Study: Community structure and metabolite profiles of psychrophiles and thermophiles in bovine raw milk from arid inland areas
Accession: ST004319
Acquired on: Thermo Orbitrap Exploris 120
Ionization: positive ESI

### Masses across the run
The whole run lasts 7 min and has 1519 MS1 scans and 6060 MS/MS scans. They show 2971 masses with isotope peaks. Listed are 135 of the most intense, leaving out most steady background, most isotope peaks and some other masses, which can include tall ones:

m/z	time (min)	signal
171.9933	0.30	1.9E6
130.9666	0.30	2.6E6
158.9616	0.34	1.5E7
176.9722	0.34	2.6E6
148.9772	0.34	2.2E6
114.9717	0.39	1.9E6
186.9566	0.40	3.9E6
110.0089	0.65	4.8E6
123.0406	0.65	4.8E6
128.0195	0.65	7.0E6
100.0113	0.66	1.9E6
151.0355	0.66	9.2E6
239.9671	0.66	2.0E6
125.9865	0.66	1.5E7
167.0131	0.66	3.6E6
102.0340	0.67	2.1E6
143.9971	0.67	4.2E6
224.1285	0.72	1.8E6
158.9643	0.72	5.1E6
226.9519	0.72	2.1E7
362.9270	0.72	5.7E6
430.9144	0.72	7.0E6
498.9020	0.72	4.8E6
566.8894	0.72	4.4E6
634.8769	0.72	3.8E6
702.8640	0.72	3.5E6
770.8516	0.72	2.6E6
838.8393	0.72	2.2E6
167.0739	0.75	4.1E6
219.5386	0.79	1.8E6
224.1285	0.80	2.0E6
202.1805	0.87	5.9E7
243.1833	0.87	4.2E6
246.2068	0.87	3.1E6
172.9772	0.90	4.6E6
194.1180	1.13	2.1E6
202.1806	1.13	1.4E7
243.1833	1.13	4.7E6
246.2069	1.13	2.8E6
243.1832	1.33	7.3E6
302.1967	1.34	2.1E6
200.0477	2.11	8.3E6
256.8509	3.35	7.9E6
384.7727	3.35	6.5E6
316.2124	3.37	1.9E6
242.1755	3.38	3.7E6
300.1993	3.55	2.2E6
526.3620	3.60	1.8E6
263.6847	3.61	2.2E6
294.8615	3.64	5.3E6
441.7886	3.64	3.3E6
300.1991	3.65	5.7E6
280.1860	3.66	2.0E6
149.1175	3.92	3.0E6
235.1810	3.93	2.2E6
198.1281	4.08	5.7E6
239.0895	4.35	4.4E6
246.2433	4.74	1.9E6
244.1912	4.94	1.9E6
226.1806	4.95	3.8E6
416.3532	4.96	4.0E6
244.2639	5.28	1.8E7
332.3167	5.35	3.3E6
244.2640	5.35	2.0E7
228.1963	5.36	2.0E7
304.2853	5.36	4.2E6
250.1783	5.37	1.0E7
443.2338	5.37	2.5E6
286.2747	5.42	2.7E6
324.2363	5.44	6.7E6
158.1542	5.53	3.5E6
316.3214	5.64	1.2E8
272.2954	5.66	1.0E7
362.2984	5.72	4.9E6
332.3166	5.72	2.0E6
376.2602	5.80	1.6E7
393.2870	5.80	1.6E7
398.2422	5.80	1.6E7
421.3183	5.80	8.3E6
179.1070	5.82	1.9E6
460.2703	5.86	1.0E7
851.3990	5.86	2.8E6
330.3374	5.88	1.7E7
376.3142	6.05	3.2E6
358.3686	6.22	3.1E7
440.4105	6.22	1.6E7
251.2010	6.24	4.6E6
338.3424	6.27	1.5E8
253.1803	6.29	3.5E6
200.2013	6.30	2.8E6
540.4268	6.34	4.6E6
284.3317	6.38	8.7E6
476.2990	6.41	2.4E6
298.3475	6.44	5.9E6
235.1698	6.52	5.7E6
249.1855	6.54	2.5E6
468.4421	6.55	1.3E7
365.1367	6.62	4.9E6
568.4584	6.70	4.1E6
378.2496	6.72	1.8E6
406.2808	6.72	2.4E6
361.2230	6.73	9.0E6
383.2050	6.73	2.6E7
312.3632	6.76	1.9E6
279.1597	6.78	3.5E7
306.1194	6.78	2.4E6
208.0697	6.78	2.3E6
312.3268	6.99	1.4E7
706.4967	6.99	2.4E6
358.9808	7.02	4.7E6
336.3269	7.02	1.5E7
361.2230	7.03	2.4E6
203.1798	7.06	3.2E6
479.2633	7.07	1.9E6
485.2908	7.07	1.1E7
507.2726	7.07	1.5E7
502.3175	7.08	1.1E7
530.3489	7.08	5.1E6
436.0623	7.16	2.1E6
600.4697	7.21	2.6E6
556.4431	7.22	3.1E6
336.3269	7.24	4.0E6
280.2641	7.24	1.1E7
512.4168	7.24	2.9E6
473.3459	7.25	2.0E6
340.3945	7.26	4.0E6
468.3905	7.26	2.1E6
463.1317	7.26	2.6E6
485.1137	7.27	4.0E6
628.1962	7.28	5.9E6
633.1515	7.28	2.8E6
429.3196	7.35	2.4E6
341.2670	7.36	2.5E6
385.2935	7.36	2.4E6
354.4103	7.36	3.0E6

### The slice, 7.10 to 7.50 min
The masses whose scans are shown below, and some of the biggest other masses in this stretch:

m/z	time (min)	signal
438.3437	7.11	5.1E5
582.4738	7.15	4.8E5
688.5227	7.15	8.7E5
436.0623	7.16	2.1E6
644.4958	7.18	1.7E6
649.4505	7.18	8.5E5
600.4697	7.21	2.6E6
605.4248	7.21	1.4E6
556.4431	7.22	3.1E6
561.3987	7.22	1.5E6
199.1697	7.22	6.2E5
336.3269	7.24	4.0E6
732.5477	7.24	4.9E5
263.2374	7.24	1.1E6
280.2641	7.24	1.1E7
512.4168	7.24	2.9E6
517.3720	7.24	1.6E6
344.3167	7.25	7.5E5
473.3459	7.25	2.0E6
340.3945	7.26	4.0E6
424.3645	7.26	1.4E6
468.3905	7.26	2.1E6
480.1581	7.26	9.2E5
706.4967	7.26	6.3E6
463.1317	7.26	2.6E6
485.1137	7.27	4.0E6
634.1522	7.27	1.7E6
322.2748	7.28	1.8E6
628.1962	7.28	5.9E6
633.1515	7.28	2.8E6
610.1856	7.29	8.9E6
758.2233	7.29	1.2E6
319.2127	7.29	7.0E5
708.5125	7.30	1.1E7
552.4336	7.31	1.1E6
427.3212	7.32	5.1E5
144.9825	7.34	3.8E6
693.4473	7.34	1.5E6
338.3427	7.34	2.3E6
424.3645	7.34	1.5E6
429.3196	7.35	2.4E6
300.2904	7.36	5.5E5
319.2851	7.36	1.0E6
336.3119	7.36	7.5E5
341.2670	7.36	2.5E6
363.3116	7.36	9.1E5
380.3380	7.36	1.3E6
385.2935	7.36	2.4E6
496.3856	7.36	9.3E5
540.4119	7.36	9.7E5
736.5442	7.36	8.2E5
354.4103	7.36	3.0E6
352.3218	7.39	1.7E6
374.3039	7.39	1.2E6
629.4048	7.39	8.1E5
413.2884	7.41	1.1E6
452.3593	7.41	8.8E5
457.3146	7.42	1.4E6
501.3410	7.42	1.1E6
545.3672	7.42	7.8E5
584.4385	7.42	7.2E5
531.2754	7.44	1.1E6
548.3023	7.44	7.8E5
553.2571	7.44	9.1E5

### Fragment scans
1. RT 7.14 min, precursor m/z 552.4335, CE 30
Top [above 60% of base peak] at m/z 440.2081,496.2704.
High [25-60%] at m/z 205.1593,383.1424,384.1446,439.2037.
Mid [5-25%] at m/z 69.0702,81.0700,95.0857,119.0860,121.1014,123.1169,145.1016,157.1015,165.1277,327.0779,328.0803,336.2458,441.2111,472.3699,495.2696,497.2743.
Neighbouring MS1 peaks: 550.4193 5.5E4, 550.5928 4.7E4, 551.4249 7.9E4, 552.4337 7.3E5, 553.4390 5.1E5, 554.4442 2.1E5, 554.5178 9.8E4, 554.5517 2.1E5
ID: Low-mass fragments fit 165.1277 C11H17O+, 157.1015 C12H13+, 145.1016 C11H13+, 123.1169 C9H15+, 121.1014 C9H13+, 119.0860 C9H11+, 95.0857 C7H11+, 81.0700 C6H9+, 69.0702 C5H9+. No formula scored well. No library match.

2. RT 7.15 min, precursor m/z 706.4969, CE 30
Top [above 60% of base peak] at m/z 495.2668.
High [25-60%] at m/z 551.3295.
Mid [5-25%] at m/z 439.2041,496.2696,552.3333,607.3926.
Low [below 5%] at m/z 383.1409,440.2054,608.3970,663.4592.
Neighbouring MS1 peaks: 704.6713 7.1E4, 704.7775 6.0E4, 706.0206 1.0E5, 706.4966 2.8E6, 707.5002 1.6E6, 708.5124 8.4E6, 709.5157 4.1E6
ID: Candidate ion formulas, none certain: C44H69NO4P+ 0.33. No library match.

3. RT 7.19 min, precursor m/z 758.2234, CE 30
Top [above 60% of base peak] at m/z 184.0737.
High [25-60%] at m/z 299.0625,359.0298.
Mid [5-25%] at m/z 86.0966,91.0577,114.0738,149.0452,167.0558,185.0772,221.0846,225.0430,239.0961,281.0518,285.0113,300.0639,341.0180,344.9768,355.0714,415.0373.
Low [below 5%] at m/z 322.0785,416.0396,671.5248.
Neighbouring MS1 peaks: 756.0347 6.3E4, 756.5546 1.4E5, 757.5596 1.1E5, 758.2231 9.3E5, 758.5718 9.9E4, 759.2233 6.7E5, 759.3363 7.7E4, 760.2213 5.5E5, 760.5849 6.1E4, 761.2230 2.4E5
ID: Low-mass fragments fit 149.0452 C5H9O5+, 86.0966 C5H12N+. No formula scored well. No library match.

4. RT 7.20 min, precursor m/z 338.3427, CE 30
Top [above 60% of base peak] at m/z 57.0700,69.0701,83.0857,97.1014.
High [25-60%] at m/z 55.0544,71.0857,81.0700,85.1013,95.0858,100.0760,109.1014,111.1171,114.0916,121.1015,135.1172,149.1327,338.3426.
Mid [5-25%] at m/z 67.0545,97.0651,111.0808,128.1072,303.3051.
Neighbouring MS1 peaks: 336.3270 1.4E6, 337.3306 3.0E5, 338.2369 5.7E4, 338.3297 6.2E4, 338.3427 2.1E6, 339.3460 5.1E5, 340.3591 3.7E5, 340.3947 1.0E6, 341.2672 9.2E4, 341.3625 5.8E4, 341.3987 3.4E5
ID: C22H44NO+; most likely C22H43NO as [M+H]+. No structure assigned. Class: Fatty Acyls.
Fragment ions: m/z 55.0544 C4H7+; m/z 57.0700 C4H9+; m/z 67.0545 C5H7+; m/z 69.0701 C5H9+; m/z 71.0857 C5H11+; m/z 81.0700 C6H9+; m/z 83.0857 C6H11+; m/z 85.1013 C6H13+; m/z 95.0858 C7H11+; m/z 97.0651 C6H9O+; m/z 97.1014 C7H13+; m/z 100.0760 C5H10NO+; m/z 109.1014 C8H13+; m/z 111.0808 C7H11O+; m/z 111.1171 C8H15+; m/z 114.0916 C6H12NO+; m/z 121.1015 C9H13+; m/z 128.1072 C7H14NO+; m/z 135.1172 C10H15+; m/z 149.1327 C11H17+; m/z 303.3051 C22H39+ (H2O + NH3 lost); m/z 338.3426 C22H44NO+ precursor

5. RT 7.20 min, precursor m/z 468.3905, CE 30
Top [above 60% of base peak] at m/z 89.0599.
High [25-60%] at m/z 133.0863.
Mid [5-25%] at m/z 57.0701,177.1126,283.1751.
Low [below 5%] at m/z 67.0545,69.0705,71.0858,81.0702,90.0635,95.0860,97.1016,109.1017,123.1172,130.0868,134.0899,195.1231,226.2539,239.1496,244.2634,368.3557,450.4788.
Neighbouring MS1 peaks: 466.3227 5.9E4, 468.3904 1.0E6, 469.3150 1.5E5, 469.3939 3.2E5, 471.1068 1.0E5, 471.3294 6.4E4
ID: [M+NH4]+ of C24H50O7; a weak lead is Hexaethylene glycol monododecyl ether, CCCCCCCCCCCCOCCOCCOCCOCCOCCOCCO or something close to it. Class: Organooxygen compounds.
Fragment ions: m/z 57.0701 C4H9+; m/z 283.1751 C12H27O7+

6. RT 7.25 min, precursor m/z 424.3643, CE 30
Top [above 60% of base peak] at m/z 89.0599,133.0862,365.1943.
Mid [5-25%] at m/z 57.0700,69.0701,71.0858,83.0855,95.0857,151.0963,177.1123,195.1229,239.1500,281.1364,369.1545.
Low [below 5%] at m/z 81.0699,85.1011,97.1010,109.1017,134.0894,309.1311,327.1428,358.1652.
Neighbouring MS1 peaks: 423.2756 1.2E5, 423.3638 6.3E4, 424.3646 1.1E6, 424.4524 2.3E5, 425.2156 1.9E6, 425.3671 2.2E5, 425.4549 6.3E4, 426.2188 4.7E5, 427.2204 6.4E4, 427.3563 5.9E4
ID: [M+NH4]+ of C22H46O6; a weak lead is Laureth-5, CCCCCCCCCCCCOCCOCCOCCOCCOCCO or something close to it. Class: Organooxygen compounds.
Fragment ions: m/z 57.0700 C4H9+; m/z 69.0701 C5H9+; m/z 71.0858 C5H11+; m/z 83.0855 C6H11+; m/z 95.0857 C7H11+; m/z 151.0963 C6H15O4+; m/z 195.1229 C8H19O5+; m/z 239.1500 C10H23O6+

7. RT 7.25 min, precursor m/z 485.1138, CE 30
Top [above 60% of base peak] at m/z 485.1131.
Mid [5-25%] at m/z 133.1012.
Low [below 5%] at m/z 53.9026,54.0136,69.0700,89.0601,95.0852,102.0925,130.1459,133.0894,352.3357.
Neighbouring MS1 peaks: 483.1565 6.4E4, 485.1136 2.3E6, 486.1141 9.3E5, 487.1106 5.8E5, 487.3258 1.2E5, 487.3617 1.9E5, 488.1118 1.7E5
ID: Ion formula C23H21F3N2NaO3S+; adduct and structure open. This ion alone may not settle the call.
Fragment ions: m/z 69.0700 C5H9+; m/z 95.0852 C7H11+; m/z 102.0925 C5H12NO+; m/z 133.1012 C10H13+; m/z 485.1131 C23H21F3N2NaO3S+ precursor

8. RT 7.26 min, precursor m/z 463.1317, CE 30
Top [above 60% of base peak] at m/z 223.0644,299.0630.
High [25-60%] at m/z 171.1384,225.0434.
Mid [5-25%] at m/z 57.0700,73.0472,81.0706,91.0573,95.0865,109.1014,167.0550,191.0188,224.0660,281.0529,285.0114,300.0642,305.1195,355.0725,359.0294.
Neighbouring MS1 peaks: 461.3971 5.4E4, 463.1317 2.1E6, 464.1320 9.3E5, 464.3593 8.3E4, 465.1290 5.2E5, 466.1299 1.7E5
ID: Elutes with scan 7, and the two masses fit one molecule, C23H21F3N2O3S, as [M+Na]+ there and [M+H]+ here. Going by this scan only: Low-mass fragments fit 171.1384 C10H19O2+, 109.1014 C8H13+, 57.0700 C4H9+. No formula scored well. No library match.

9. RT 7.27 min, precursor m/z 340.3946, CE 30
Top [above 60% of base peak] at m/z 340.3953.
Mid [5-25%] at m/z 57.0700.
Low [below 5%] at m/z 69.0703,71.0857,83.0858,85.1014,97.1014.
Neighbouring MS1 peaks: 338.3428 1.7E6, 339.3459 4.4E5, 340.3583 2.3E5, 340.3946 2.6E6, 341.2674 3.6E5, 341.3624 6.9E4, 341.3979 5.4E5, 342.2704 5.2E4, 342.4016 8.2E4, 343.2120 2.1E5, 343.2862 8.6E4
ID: Ion formula C23H50N+; adduct and structure open. Class: Organonitrogen compounds. A better scan would help confirm this.
Fragment ions: m/z 57.0700 C4H9+; m/z 69.0703 C5H9+; m/z 71.0857 C5H11+; m/z 83.0858 C6H11+; m/z 85.1014 C6H13+; m/z 97.1014 C7H13+; m/z 340.3953 C23H50N+ precursor

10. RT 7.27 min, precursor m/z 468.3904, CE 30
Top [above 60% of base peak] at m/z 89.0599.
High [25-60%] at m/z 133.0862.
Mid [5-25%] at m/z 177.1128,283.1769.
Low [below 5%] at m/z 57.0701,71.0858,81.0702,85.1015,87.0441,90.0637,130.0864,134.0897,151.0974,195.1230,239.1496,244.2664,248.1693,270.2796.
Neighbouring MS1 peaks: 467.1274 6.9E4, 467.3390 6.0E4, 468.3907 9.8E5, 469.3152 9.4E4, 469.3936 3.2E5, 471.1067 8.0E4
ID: C24H54NO7+; most likely C24H50O7 as [M+NH4]+. No structure assigned. Class: Organooxygen compounds.
Possible structures for C24H50O7 [M+NH4]+ (probability): Hexaethylene glycol monododecyl ether, CCCCCCCCCCCCOCCOCCOCCOCCOCCOCCO 15%; CCCCCCCCCCC(C)OCCOCCOCCOCCOCCOCCO (in silico) 5%; CCCCCCCC(CCCC)OCCOCCOCCOCCOCCOCCO 4%; other 76%

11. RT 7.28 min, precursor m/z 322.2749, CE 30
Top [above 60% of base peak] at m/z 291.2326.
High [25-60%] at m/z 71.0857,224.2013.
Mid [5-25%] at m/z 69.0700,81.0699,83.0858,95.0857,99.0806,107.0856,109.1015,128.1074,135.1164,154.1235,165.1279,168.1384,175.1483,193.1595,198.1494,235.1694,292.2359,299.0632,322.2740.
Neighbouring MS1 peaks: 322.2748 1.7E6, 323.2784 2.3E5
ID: C20H36NO2+; most likely C20H35NO2 as [M+H]+. No structure assigned. Class: Fatty Acyls.
Possible structures for C20H35NO2 [M+H]+ (probability): CCCCCc1cc(C)c(CCCCCCCCC(=O)NC)o1 (in silico) 10%; other 90%
Fragment ions: m/z 69.0700 C5H9+; m/z 71.0857 C5H11+; m/z 81.0699 C6H9+; m/z 83.0858 C6H11+; m/z 95.0857 C7H11+; m/z 99.0806 C6H11O+; m/z 107.0856 C8H11+; m/z 109.1015 C8H13+; m/z 128.1074 C7H14NO+; m/z 135.1164 C10H15+; m/z 154.1235 C9H16NO+; m/z 165.1279 C11H17O+; m/z 168.1384 C10H18NO+; m/z 175.1483 C13H19+; m/z 193.1595 C13H21O+; m/z 198.1494 C11H20NO2+; m/z 224.2013 C14H26NO+ (C6H10O lost); m/z 235.1694 C15H23O2+ (C5H13N lost); m/z 291.2326 C19H31O2+ (CH5N lost); m/z 322.2740 C20H36NO2+ precursor

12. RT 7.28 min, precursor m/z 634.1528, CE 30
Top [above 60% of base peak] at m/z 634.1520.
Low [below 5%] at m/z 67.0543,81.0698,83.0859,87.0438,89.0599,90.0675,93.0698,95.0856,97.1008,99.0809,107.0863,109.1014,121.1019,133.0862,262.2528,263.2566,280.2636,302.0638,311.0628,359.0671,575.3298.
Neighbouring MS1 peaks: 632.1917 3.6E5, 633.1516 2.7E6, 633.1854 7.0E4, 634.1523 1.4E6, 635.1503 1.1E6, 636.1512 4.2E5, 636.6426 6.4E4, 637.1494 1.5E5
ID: Low-mass fragments fit 133.0862 C6H13O3+, 121.1019 C9H13+, 109.1014 C8H13+, 99.0809 C6H11O+, 95.0856 C7H11+, 93.0698 C7H9+, 89.0599 C4H9O2+, 87.0438 C4H7O2+, 83.0859 C6H11+, 81.0698 C6H9+, 67.0543 C5H7+. No formula scored well. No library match.

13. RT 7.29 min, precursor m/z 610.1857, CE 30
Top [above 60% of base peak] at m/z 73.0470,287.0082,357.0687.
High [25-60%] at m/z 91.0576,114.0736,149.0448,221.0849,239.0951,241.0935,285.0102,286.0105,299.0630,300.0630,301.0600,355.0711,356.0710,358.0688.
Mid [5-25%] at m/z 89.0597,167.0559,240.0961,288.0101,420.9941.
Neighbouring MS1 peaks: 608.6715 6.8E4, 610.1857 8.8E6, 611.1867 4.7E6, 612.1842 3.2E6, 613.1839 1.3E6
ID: Reads as siloxane background ion. A better scan would help confirm this.

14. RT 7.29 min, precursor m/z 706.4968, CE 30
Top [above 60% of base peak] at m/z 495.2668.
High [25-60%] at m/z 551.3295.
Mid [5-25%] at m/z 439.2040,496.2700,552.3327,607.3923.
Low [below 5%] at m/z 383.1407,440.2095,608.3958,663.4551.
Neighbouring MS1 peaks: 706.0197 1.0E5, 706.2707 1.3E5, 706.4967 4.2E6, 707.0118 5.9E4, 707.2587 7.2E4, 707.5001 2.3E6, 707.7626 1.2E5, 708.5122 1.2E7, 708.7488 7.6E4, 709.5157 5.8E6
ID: Candidate ion formulas, none certain: C44H69NO4P+ 0.25. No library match.

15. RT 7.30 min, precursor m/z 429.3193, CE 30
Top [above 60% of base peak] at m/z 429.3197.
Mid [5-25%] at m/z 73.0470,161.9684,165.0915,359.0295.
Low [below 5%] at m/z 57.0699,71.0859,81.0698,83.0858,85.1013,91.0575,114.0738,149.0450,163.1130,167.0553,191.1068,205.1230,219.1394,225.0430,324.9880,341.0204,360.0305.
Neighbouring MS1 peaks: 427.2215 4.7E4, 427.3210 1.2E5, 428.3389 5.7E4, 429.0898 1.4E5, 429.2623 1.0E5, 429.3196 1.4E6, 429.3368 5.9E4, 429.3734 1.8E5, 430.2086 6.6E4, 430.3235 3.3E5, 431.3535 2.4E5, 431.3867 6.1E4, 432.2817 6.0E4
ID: Ion formula C22H46NaO6+; adduct and structure open. This ion alone may not settle the call.

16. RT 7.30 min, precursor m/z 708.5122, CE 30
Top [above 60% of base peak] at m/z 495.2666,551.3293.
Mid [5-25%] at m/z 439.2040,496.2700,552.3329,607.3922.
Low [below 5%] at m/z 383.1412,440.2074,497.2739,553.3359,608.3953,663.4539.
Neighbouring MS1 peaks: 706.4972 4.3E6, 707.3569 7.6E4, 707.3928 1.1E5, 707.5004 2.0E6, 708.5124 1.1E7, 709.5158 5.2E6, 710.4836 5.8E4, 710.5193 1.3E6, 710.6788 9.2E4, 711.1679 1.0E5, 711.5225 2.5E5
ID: Candidate ion formulas, none certain: C44H71NO4P+ 0.20. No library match.

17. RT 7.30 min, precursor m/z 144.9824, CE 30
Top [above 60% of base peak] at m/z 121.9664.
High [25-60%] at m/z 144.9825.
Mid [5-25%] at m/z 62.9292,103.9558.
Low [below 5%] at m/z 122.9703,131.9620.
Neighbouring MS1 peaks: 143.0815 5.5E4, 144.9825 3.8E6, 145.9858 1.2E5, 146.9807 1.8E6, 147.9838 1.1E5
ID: Reads as inorganic or metal-containing ion.

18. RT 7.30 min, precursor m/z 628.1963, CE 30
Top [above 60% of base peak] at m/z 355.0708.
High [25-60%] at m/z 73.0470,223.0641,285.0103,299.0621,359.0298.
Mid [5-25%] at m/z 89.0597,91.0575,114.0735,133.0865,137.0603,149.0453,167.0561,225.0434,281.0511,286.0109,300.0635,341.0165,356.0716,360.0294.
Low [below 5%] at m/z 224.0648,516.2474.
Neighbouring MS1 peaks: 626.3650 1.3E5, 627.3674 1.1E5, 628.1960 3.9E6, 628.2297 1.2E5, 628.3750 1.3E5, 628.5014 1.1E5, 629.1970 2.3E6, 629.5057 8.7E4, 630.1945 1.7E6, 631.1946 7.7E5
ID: Reads as siloxane background ion.

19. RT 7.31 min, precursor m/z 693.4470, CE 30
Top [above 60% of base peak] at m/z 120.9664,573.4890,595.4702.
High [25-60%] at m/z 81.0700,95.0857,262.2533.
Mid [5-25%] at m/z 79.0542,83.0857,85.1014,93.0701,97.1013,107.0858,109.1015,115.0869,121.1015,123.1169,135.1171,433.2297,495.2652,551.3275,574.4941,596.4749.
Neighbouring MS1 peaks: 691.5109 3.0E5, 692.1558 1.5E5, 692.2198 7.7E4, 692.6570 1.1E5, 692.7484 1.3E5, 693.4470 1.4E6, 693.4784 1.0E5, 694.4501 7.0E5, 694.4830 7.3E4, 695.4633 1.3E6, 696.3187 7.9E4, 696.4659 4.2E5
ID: Ion formula C37H67NaO8P+; adduct and structure open. Class: Glycerophospholipids.
Fragment ions: m/z 79.0542 C6H7+; m/z 81.0700 C6H9+; m/z 83.0857 C6H11+; m/z 85.1014 C6H13+; m/z 93.0701 C7H9+; m/z 95.0857 C7H11+; m/z 97.1013 C7H13+; m/z 107.0858 C8H11+; m/z 109.1015 C8H13+; m/z 121.1015 C9H13+; m/z 123.1169 C9H15+; m/z 135.1171 C10H15+; m/z 595.4702 C37H64NaO4+ (H3PO4 lost)

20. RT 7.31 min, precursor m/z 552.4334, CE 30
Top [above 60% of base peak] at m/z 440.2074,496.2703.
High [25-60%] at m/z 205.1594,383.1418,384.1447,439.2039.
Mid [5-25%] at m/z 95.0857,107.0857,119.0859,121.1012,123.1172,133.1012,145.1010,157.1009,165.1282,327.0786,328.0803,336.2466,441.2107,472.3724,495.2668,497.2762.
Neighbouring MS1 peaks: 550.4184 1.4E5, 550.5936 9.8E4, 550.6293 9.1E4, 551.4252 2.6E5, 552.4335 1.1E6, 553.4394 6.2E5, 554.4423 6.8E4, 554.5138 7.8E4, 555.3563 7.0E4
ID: Low-mass fragments fit 165.1282 C11H17O+, 133.1012 C10H13+, 123.1172 C9H15+, 121.1012 C9H13+, 119.0859 C9H11+, 107.0857 C8H11+, 95.0857 C7H11+. No formula scored well. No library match.

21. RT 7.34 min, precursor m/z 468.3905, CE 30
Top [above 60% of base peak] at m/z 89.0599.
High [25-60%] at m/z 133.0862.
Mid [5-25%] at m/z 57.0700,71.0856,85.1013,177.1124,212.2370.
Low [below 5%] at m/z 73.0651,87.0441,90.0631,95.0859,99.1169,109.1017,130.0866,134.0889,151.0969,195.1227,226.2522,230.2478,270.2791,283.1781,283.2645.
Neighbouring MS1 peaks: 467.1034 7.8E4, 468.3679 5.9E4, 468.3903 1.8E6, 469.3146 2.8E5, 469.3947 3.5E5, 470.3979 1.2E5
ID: [M+NH4]+ of C24H50O7; a weak lead is Hexaethylene glycol monododecyl ether, CCCCCCCCCCCCOCCOCCOCCOCCOCCOCCO or something close to it. Class: Organooxygen compounds.
Fragment ions: m/z 57.0700 C4H9+; m/z 71.0856 C5H11+; m/z 73.0651 C4H9O+; m/z 85.1013 C6H13+; m/z 212.2370 C14H30N+

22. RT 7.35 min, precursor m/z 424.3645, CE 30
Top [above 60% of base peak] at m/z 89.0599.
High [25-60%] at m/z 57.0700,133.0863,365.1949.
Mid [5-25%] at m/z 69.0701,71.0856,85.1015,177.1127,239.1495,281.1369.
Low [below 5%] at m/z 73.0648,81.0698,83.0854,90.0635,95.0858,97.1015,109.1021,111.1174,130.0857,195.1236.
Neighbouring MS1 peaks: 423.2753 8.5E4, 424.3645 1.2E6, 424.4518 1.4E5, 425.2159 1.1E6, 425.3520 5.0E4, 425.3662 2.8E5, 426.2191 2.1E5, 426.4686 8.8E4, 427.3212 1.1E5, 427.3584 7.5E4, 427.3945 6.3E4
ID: [M+NH4]+ of C22H46O6; a weak lead is Laureth-5, CCCCCCCCCCCCOCCOCCOCCOCCOCCO or something close to it. Class: Organooxygen compounds.
Fragment ions: m/z 57.0700 C4H9+; m/z 69.0701 C5H9+; m/z 71.0856 C5H11+; m/z 83.0854 C6H11+; m/z 85.1015 C6H13+; m/z 109.1021 C8H13+; m/z 195.1236 C8H19O5+; m/z 239.1495 C10H23O6+

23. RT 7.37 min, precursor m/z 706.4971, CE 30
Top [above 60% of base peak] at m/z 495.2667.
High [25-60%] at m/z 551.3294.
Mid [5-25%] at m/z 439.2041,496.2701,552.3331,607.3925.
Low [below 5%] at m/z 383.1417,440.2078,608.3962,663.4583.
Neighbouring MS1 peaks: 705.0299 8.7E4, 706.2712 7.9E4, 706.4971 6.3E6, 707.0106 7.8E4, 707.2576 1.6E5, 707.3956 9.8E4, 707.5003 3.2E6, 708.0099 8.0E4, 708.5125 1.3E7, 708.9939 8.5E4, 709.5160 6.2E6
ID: Candidate ion formulas, none certain: C44H69NO4P+ 0.38. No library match.

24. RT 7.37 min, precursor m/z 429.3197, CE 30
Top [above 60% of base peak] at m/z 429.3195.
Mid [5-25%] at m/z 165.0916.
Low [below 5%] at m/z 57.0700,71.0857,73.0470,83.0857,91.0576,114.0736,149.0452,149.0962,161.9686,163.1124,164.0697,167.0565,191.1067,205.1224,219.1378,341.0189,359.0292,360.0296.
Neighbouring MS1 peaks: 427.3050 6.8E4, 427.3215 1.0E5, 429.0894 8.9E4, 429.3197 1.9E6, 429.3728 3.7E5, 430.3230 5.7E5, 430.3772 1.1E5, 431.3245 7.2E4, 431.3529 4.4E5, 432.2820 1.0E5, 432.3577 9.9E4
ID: Appears at about the same time as scan 22, and together they fit one molecule, C22H46O6, as [M+NH4]+ there and [M+Na]+ here. So this ion is probably C22H46NaO6+.

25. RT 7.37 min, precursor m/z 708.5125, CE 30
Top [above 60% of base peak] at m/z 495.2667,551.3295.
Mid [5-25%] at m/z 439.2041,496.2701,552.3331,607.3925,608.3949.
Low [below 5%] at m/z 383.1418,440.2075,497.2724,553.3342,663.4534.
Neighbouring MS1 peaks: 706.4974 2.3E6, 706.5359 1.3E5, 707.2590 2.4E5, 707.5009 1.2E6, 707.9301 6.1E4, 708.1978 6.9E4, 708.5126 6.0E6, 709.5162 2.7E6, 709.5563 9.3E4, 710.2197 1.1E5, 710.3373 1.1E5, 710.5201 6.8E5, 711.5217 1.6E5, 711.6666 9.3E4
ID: Candidate ion formulas, none certain: C44H71NO4P+ 0.31. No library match.

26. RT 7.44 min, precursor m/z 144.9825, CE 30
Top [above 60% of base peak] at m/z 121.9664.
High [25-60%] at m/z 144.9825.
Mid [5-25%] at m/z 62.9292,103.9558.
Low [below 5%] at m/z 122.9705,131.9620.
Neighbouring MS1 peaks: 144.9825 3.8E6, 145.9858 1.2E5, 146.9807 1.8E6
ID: Reads as inorganic or metal-containing ion.

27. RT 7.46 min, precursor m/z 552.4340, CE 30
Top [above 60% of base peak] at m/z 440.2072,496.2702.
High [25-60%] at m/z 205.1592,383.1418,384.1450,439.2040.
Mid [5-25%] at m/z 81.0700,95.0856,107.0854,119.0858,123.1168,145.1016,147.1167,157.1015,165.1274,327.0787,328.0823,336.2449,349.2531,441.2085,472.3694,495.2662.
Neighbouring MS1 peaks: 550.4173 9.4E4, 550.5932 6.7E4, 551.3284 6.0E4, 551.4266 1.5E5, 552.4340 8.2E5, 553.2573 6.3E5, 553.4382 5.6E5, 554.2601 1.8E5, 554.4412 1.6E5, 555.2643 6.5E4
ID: Low-mass fragments fit 165.1274 C11H17O+, 157.1015 C12H13+, 147.1167 C11H15+, 145.1016 C11H13+, 123.1168 C9H15+, 119.0858 C9H11+, 107.0854 C8H11+, 95.0856 C7H11+, 81.0700 C6H9+. No formula scored well. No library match.

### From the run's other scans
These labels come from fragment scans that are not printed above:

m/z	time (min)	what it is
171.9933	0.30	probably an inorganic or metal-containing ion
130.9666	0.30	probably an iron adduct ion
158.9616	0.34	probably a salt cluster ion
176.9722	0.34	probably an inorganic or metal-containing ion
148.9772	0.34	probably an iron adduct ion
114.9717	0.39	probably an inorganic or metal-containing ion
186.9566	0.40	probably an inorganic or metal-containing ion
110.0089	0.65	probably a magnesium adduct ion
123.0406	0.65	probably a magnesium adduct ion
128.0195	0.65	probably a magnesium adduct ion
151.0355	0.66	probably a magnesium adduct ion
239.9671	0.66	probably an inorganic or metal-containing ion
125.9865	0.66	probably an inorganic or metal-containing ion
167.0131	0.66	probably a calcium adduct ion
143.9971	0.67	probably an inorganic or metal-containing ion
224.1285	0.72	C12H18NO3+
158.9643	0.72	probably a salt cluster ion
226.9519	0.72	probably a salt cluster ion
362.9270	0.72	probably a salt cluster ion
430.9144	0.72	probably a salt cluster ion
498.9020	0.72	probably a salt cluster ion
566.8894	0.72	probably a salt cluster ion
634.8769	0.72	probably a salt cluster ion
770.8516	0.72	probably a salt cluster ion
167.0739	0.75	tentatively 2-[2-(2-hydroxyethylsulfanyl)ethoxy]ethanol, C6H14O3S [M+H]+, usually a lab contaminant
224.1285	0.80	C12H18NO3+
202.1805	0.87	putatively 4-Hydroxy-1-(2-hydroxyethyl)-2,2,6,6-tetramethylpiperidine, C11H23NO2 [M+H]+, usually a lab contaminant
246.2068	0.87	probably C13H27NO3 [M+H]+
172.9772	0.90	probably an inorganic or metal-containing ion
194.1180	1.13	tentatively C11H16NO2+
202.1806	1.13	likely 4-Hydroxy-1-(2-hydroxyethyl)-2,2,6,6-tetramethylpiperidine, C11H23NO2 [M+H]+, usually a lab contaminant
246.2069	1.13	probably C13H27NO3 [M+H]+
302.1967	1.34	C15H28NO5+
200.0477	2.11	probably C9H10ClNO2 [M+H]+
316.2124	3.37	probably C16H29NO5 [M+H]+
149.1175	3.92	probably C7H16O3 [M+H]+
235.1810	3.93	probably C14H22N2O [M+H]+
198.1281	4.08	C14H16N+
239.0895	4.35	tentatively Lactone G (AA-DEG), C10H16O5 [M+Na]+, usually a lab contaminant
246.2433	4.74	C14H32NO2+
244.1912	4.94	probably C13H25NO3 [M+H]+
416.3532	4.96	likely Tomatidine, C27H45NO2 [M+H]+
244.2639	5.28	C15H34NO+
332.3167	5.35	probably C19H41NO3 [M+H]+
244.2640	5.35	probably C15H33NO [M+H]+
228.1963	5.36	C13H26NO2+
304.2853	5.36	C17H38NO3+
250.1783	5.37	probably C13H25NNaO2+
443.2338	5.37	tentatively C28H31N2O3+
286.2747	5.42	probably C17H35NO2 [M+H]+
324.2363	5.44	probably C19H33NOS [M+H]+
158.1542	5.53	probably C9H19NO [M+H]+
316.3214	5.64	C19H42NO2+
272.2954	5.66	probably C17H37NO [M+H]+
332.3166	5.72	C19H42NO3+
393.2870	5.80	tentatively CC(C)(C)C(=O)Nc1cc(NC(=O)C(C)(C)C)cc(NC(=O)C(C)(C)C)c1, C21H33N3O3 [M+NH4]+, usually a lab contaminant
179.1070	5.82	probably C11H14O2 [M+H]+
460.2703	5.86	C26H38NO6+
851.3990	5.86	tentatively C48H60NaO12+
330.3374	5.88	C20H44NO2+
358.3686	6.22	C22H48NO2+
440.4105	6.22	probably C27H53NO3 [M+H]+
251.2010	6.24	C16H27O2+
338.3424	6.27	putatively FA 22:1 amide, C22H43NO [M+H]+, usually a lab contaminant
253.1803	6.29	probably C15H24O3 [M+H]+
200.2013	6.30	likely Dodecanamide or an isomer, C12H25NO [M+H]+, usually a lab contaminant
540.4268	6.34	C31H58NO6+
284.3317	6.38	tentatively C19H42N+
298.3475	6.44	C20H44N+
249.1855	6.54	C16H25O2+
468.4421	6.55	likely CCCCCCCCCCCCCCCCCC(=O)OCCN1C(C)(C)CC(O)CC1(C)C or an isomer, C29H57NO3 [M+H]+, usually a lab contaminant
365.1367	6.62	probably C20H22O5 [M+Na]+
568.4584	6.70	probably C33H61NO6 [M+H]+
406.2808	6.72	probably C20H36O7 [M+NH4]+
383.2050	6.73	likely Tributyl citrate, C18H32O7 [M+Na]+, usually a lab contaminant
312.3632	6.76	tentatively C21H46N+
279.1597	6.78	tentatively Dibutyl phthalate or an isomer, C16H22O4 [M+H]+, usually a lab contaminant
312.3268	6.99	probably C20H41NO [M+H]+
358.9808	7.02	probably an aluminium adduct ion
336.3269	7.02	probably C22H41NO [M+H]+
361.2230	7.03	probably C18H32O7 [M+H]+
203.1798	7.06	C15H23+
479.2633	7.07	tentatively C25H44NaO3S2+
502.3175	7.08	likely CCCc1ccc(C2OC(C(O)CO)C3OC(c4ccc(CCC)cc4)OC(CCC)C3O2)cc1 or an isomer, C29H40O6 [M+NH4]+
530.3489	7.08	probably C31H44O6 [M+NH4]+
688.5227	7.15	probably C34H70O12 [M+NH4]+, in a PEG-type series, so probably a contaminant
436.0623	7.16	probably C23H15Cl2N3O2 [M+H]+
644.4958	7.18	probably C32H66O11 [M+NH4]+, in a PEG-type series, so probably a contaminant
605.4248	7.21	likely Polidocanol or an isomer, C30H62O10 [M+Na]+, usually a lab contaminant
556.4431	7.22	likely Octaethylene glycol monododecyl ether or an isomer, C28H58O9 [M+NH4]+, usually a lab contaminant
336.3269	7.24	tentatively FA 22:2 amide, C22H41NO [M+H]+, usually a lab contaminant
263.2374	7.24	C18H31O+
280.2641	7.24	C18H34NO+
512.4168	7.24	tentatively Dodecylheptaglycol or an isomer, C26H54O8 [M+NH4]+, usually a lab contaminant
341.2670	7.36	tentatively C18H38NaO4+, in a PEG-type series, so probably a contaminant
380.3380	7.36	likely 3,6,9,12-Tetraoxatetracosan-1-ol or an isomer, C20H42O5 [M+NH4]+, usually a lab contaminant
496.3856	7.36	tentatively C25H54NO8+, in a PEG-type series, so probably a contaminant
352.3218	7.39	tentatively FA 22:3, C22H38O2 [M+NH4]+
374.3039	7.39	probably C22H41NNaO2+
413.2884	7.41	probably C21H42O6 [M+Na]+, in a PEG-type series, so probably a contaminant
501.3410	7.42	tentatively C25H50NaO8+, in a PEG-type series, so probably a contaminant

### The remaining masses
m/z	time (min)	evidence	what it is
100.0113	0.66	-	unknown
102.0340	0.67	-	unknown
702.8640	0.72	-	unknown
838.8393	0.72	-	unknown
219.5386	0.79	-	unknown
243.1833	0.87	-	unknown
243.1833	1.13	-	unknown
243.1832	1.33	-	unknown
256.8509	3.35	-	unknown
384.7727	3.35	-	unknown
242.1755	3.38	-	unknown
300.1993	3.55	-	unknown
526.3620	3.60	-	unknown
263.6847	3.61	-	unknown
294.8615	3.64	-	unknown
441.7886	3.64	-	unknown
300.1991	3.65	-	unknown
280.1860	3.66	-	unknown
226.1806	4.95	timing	probably [M+H-H2O]+ of the molecule that gives 244.1912 (C13H25NO3)
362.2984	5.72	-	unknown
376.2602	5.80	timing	probably [M+H]+ of the molecule that gives 393.2870 (C21H33N3O3), usually a lab contaminant
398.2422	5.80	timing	probably [M+Na]+ of the molecule that gives 393.2870 (C21H33N3O3), usually a lab contaminant
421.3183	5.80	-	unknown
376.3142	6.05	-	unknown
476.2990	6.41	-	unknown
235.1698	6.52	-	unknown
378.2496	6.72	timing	probably [M+NH4]+ of the molecule that gives 383.2050 (likely Tributyl citrate), usually a lab contaminant
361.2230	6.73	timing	probably [M+H]+ of the molecule that gives 383.2050 (likely Tributyl citrate), usually a lab contaminant
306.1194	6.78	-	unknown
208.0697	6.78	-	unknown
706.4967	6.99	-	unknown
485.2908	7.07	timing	probably [M+H]+ of the molecule that gives 502.3175 (C29H40O6)
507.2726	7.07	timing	probably [M+Na]+ of the molecule that gives 502.3175 (C29H40O6)
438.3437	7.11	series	likely an ethoxylated polymer, in a series 44.026 Da apart in neutral mass
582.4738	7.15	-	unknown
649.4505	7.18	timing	probably [M+Na]+ of the molecule that gives 644.4958 (C32H66O11), in a PEG-type series, so probably a contaminant
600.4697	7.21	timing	probably [M+NH4]+ of the molecule that gives 605.4248 (likely Polidocanol or an isomer), usually a lab contaminant
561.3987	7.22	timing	probably [M+Na]+ of the molecule that gives 556.4431 (likely Octaethylene glycol monododecyl ether or an isomer), usually a lab contaminant
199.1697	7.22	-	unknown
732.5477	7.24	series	likely an ethoxylated polymer, in a series 44.026 Da apart in neutral mass
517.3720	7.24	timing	probably [M+Na]+ of the molecule that gives 512.4168 (tentatively Dodecylheptaglycol or an isomer), usually a lab contaminant
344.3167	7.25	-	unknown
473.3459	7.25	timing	probably [M+Na]+ of the molecule that gives 468.3905 (tentatively Hexaethylene glycol monododecyl ether or an isomer), usually a lab contaminant
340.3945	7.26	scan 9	probably C23H50N+
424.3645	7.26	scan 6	tentatively Laureth-5 or an isomer, C22H46O6 [M+NH4]+, usually a lab contaminant
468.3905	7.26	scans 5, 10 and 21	tentatively Hexaethylene glycol monododecyl ether or an isomer, C24H50O7 [M+NH4]+, usually a lab contaminant
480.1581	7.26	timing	probably [M+NH4]+ of the molecule that gives 485.1137 (C23H21F3N2O3S)
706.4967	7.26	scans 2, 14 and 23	unknown
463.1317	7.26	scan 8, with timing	probably [M+H]+ of the molecule that gives 485.1137 (C23H21F3N2O3S)
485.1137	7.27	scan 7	probably C23H21F3N2NaO3S+, which with 463.1317 and 480.1581 fits [M+Na]+ of C23H21F3N2O3S
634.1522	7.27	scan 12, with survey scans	probably an isotope peak of 633.1515
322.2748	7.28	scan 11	probably C20H35NO2 [M+H]+
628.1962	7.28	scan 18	probably a siloxane background ion
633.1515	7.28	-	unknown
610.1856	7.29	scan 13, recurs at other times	probably a siloxane background ion (perhaps background, or a peak's tail)
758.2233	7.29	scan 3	unknown
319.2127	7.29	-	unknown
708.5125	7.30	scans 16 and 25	unknown
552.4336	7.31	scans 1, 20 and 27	unknown
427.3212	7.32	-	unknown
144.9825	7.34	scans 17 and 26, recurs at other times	probably an inorganic or metal-containing ion (perhaps background, or a peak's tail)
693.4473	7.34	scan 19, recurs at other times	C37H67NaO8P+ (perhaps background, or a peak's tail)
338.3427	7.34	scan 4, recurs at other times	probably C22H43NO [M+H]+ (perhaps background, or a peak's tail)
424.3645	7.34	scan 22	tentatively Laureth-5 or an isomer, C22H46O6 [M+NH4]+, usually a lab contaminant
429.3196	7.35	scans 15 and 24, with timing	probably [M+Na]+ of the molecule that gives 424.3645 (tentatively Laureth-5 or an isomer), usually a lab contaminant
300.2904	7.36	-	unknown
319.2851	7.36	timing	probably [M+H]+ of the molecule that gives 341.2670 (tentatively C18H38O4), in a PEG-type series, so probably a contaminant
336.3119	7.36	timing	probably [M+NH4]+ of the molecule that gives 341.2670 (tentatively C18H38O4), in a PEG-type series, so probably a contaminant
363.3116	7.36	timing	probably [M+H]+ of the molecule that gives 380.3380 (likely 3,6,9,12-Tetraoxatetracosan-1-ol or an isomer), usually a lab contaminant
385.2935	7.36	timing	probably [M+Na]+ of the molecule that gives 380.3380 (likely 3,6,9,12-Tetraoxatetracosan-1-ol or an isomer), usually a lab contaminant
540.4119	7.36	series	likely an ethoxylated polymer, in a series 44.026 Da apart in neutral mass
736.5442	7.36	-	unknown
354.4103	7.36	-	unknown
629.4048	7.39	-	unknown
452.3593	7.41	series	likely an ethoxylated polymer, in a series 44.026 Da apart in neutral mass
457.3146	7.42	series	likely an ethoxylated polymer, in a series 44.026 Da apart in neutral mass
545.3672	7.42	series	likely an ethoxylated polymer, in a series 44.026 Da apart in neutral mass
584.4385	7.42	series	likely an ethoxylated polymer, in a series 44.026 Da apart in neutral mass
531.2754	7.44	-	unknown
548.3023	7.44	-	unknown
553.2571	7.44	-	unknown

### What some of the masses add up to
- At 4.94 min, 2 masses probably come from one molecule, C13H25NO3: 244.1912 [M+H]+ and 226.1806 [M+H-H2O]+.
- At 5.80 min, 3 masses probably come from one molecule, tentatively CC(C)(C)C(=O)Nc1cc(NC(=O)C(C)(C)C)cc(NC(=O)C(C)(C)C)c1 (C21H33N3O3), usually a lab contaminant: 393.2870 [M+NH4]+, 376.2602 [M+H]+ and 398.2422 [M+Na]+.
- At 6.73 min, 3 masses probably come from one molecule, likely Tributyl citrate (C18H32O7), usually a lab contaminant: 383.2050 [M+Na]+, 361.2230 [M+H]+ and 378.2496 [M+NH4]+.
- At 7.08 min, 3 masses probably come from one molecule, likely CCCc1ccc(C2OC(C(O)CO)C3OC(c4ccc(CCC)cc4)OC(CCC)C3O2)cc1 or an isomer (C29H40O6): 502.3175 [M+NH4]+, 485.2908 [M+H]+ and 507.2726 [M+Na]+.
- At 7.18 min, 2 masses probably come from one molecule, C32H66O11, in a PEG-type series, so probably a contaminant: 644.4958 [M+NH4]+ and 649.4505 [M+Na]+.
- At 7.21 min, 2 masses probably come from one molecule, likely Polidocanol or an isomer (C30H62O10), usually a lab contaminant: 605.4248 [M+Na]+ and 600.4697 [M+NH4]+.
- At 7.22 min, 2 masses probably come from one molecule, likely Octaethylene glycol monododecyl ether or an isomer (C28H58O9), usually a lab contaminant: 556.4431 [M+NH4]+ and 561.3987 [M+Na]+.
- At 7.24 min, 2 masses probably come from one molecule, tentatively Dodecylheptaglycol or an isomer (C26H54O8), usually a lab contaminant: 512.4168 [M+NH4]+ and 517.3720 [M+Na]+.
- At 7.26 min, 2 masses probably come from one molecule, tentatively Hexaethylene glycol monododecyl ether or an isomer (C24H50O7), usually a lab contaminant: 468.3905 [M+NH4]+ and 473.3459 [M+Na]+.
- At 7.27 min, 3 masses probably come from one molecule, C23H21F3N2O3S: 485.1137 [M+Na]+, 463.1317 [M+H]+ and 480.1581 [M+NH4]+.
- At 7.34 min, 2 masses probably come from one molecule, tentatively Laureth-5 or an isomer (C22H46O6), usually a lab contaminant: 424.3645 [M+NH4]+ and 429.3196 [M+Na]+.
- At 7.36 min, 3 masses probably come from one molecule, likely 3,6,9,12-Tetraoxatetracosan-1-ol or an isomer (C20H42O5), usually a lab contaminant: 380.3380 [M+NH4]+, 363.3116 [M+H]+ and 385.2935 [M+Na]+.
- At 7.36 min, 3 masses probably come from one molecule, C18H38O4, in a PEG-type series, so probably a contaminant: 341.2670 [M+Na]+, 319.2851 [M+H]+ and 336.3119 [M+NH4]+.